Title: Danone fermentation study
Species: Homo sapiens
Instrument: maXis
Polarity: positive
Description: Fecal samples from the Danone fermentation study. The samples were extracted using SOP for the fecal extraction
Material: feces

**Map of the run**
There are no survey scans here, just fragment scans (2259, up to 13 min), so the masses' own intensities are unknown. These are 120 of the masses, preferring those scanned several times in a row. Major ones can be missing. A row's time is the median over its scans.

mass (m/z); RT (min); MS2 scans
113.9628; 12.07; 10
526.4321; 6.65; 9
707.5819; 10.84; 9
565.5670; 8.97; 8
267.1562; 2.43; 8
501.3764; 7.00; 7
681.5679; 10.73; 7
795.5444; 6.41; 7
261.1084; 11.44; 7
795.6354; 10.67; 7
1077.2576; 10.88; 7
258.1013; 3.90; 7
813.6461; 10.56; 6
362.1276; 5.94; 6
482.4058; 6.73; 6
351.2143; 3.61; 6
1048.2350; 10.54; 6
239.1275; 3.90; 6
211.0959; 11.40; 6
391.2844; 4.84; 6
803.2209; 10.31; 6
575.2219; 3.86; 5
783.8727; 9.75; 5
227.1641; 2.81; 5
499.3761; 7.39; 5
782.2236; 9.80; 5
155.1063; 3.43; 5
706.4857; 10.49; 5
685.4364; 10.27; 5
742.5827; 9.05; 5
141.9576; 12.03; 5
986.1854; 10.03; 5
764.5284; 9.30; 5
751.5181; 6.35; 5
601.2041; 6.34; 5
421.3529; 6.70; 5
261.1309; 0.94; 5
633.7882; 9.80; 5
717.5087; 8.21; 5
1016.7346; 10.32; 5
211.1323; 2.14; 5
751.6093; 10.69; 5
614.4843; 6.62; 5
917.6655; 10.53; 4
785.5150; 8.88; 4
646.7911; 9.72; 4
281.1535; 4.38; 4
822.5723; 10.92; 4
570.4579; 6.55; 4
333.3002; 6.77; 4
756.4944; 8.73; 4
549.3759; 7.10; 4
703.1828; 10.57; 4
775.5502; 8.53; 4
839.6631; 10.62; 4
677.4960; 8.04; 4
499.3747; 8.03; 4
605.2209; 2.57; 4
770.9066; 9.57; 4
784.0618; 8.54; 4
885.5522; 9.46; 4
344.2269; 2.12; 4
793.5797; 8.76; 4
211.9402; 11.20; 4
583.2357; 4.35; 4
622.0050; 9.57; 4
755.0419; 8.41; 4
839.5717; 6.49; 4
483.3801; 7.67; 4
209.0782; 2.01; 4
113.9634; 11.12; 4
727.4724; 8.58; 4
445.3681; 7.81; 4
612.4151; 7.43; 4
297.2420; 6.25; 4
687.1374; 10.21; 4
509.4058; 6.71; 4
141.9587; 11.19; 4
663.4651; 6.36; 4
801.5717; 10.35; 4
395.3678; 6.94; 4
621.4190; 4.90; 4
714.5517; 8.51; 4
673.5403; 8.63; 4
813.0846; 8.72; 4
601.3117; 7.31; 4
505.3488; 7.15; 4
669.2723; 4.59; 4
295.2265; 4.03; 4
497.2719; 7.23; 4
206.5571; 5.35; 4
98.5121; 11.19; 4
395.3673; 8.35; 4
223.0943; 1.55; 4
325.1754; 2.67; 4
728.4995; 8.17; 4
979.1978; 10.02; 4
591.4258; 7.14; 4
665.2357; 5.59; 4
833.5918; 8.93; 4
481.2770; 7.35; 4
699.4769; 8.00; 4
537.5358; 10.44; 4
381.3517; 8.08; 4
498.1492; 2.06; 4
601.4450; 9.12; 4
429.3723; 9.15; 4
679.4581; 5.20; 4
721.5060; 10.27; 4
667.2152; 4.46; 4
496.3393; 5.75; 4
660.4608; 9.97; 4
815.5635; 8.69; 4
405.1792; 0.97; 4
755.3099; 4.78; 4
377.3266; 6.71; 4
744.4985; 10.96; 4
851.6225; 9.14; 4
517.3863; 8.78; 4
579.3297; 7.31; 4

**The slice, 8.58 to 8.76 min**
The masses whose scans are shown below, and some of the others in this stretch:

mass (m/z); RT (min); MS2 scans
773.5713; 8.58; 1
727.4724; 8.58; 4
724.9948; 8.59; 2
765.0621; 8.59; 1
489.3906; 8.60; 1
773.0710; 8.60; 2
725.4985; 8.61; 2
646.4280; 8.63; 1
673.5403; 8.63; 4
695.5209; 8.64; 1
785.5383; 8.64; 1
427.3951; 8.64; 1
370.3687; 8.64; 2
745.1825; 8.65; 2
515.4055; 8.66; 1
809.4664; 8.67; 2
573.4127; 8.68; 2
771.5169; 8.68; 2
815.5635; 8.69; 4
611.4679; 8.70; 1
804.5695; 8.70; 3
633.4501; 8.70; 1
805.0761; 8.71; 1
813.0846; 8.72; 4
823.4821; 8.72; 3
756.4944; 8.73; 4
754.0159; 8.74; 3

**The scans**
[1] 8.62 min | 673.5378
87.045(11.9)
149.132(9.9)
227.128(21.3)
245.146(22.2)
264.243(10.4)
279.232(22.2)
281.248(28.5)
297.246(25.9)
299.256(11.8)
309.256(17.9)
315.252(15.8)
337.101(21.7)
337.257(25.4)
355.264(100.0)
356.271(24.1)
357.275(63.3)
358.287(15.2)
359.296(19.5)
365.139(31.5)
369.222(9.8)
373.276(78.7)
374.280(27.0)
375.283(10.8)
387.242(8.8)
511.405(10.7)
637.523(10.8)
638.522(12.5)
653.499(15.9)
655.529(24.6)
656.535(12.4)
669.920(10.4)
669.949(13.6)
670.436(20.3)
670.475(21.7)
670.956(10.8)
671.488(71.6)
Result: Ion C42H73O6+, likely [M+H]+ of C42H72O6; structure open.

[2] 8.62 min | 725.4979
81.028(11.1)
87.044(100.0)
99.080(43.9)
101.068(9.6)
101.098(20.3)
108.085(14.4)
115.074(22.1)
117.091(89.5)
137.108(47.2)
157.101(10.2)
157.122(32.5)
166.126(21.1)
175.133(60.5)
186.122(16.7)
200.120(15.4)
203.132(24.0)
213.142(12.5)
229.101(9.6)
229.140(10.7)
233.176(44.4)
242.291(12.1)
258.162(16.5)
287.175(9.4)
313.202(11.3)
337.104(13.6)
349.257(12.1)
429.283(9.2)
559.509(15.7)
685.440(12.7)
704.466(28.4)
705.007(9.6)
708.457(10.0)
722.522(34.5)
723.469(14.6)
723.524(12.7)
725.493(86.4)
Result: By mass alone: 157.101 C12H13+, 137.108 C8H13N2+, 87.044 C4H7O2+. No confident formula. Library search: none.

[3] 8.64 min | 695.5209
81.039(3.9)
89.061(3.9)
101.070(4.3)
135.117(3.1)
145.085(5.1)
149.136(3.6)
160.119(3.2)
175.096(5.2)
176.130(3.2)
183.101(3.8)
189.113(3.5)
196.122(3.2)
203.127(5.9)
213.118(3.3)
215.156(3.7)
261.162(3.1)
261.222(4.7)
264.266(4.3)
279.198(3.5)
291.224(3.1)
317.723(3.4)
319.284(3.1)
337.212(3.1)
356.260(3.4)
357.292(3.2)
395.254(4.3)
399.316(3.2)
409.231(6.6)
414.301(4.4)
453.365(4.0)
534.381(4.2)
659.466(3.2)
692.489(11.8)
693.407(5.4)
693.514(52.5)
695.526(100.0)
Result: Appears at about the same time as scan 1, and together they fit one molecule, C42H72O6, as [M+H]+ there and [M+Na]+ here. That would make the ion C42H72NaO6+.

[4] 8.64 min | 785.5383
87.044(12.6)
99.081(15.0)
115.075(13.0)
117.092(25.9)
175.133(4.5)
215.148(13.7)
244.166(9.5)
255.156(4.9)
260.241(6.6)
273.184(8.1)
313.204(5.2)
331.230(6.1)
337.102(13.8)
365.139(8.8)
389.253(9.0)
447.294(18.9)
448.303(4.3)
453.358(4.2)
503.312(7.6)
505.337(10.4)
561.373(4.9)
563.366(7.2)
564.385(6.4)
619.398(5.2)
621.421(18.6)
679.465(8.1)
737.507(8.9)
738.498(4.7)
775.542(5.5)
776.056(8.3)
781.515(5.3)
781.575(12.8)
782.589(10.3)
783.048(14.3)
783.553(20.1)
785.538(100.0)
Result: By mass alone: 117.092 C6H13O2+, 99.081 C6H11O+, 87.044 C4H7O2+. No confident formula. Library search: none.

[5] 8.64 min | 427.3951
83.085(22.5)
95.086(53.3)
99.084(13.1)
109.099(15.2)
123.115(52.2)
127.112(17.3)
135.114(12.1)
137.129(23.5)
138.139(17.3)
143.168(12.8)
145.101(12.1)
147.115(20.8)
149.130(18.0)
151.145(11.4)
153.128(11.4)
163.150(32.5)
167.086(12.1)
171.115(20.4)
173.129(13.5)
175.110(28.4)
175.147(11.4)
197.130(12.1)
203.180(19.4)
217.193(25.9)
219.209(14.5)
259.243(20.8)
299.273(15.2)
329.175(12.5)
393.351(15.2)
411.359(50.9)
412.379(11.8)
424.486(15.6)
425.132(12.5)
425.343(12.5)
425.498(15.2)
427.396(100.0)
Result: Ion formula C30H51O+; adduct and structure open. A better scan would help confirm this.

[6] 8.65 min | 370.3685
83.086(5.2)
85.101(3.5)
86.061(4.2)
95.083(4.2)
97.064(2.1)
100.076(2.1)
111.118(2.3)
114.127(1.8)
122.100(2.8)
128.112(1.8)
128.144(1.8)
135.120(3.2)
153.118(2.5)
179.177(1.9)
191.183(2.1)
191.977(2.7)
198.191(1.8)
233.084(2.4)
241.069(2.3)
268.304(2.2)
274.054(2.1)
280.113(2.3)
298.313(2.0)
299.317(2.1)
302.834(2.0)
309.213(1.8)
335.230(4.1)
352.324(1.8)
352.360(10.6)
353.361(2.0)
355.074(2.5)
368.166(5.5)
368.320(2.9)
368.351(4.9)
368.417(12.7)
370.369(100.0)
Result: Tentative composition C23H48NO2+.

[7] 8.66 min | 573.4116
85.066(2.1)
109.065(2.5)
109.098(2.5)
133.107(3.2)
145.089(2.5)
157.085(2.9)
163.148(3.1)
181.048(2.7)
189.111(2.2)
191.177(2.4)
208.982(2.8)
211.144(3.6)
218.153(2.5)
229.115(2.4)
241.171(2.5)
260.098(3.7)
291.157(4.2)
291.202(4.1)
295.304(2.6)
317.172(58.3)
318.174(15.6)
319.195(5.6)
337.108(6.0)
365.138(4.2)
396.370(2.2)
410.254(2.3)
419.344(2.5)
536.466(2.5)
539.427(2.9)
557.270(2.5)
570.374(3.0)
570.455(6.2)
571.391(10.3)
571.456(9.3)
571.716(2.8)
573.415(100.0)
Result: Tentative composition C33H58NaO6+. A better scan would help confirm this. Confidence 0.76.
Peak assignments:
- 573.415 = precursor
- 317.172 = C17H26NaO4+
- 181.048 = C7H10NaO4+
- 163.148 = C12H19+
- 157.085 = C8H13O3+
- 109.065 = C7H9O+

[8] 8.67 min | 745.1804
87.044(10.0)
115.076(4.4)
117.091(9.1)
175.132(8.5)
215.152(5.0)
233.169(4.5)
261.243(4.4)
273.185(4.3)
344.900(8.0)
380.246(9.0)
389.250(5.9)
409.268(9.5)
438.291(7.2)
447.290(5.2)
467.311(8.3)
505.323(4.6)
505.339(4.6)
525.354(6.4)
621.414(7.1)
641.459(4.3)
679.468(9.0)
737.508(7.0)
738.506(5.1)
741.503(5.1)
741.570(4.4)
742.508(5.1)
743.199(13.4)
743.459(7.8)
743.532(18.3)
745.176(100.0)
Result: By mass alone: 115.076 C6H11O2+, 87.044 C4H7O2+. No confident formula. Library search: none.

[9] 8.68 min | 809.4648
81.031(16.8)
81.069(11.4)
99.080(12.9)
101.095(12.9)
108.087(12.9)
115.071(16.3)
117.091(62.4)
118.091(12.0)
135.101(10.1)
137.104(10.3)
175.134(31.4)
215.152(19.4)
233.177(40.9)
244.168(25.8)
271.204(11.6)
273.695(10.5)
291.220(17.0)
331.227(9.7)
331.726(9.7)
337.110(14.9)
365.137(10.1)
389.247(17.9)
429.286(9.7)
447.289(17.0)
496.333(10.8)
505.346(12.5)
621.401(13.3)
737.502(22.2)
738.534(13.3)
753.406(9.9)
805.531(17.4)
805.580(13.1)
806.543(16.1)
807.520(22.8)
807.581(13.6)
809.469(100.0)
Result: Tentative composition C43H69O14+. A better scan would help confirm this.

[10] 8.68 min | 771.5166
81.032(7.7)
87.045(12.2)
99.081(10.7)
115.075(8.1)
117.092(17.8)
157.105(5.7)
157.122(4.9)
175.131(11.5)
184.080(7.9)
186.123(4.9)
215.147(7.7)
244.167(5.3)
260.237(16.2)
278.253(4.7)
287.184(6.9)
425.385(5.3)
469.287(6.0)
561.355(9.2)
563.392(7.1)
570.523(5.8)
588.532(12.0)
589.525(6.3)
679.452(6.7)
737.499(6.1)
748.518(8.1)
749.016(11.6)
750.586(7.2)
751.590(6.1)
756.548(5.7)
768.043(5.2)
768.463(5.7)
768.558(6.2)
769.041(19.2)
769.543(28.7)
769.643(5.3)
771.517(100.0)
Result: By mass alone: 157.122 C9H17O2+, 117.092 C6H13O2+, 99.081 C6H11O+, 87.045 C4H7O2+. No confident formula. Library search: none.

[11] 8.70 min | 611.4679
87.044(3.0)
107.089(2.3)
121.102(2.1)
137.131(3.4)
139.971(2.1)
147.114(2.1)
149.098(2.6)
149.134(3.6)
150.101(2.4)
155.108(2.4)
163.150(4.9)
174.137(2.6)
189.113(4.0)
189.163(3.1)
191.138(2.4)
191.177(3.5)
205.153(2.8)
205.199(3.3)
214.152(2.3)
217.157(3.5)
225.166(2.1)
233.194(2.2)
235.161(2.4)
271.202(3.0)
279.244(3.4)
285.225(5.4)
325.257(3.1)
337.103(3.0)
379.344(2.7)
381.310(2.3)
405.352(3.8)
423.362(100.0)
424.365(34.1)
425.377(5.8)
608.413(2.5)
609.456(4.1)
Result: Ion C39H63O5+, likely [M+H]+ of C39H62O5; structure open. A better scan would help confirm this. Confidence 0.81.
Peak assignments:
- 425.377 = C30H49O+
- 423.362 = C30H47O+

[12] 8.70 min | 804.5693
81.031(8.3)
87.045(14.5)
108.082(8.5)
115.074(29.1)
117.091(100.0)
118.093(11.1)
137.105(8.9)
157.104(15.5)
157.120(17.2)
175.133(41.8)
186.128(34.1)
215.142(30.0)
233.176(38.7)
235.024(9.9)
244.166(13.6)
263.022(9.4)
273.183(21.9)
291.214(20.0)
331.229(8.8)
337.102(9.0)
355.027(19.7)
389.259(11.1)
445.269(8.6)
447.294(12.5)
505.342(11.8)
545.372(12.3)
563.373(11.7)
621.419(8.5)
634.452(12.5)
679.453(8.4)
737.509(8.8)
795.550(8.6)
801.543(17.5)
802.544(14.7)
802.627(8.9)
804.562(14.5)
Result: By mass alone: 117.091 C6H13O2+, 87.045 C4H7O2+. No confident formula. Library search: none.

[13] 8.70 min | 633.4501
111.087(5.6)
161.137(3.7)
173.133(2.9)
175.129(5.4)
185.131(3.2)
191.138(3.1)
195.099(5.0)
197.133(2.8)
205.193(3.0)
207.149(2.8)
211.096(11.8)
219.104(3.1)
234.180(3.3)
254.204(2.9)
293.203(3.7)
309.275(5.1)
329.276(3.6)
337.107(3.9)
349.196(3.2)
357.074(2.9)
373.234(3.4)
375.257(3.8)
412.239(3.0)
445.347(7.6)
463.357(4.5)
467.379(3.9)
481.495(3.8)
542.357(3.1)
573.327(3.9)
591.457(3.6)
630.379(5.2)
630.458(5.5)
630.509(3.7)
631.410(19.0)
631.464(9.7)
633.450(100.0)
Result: Comes out with scan 11, and together they fit one molecule, C39H62O5, as [M+H]+ there and [M+Na]+ here. That would make the ion C39H62NaO5+.

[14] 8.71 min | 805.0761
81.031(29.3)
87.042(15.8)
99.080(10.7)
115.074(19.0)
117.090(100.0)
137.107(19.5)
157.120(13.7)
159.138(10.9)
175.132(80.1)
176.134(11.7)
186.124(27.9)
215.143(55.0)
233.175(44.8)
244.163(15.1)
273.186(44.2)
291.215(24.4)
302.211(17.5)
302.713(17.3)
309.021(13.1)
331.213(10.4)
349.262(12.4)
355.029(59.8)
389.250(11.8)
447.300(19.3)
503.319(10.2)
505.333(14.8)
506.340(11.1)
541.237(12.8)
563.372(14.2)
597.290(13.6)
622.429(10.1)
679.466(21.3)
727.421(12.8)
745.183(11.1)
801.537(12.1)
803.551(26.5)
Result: By mass alone: 159.138 C9H19O2+, 137.107 C8H13N2+. No confident formula. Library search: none.

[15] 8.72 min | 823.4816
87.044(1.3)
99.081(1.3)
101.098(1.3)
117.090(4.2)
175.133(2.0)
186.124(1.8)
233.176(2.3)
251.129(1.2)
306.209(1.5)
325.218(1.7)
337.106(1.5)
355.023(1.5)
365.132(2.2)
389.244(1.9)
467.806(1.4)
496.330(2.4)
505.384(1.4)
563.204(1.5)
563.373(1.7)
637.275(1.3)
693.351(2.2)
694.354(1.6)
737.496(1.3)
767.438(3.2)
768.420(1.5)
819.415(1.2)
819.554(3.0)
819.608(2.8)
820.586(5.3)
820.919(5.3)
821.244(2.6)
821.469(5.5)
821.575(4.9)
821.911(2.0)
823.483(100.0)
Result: Tentative composition C42H72NaO14+. A better scan would help confirm this.

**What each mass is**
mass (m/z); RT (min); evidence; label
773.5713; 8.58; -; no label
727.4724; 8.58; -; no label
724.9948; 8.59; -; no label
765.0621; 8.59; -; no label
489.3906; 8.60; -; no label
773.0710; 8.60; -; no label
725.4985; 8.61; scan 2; no label
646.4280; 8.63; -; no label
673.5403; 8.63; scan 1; probably C42H72O6 [M+H]+
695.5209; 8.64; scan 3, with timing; probably [M+Na]+ of the molecule that gives 673.5403 (C42H72O6)
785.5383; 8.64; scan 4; no label
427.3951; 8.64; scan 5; probably C30H51O+
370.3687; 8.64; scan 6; tentatively C23H48NO2+
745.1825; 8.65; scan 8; no label
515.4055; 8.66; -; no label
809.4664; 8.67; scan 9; tentatively C43H69O14+
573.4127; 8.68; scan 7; tentatively C33H58NaO6+
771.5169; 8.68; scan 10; no label
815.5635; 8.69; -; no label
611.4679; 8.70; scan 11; probably C39H62O5 [M+H]+
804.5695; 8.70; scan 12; no label
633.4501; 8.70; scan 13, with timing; probably [M+Na]+ of the molecule that gives 611.4679 (C39H62O5)
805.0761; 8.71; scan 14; no label
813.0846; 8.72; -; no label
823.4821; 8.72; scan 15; tentatively C42H72NaO14+
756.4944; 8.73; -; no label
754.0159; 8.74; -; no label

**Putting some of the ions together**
- At 8.63 min, 2 masses probably come from one molecule, C42H72O6: 673.5403 [M+H]+ and 695.5209 [M+Na]+.
- At 8.70 min, 2 masses probably come from one molecule, C39H62O5: 611.4679 [M+H]+ and 633.4501 [M+Na]+.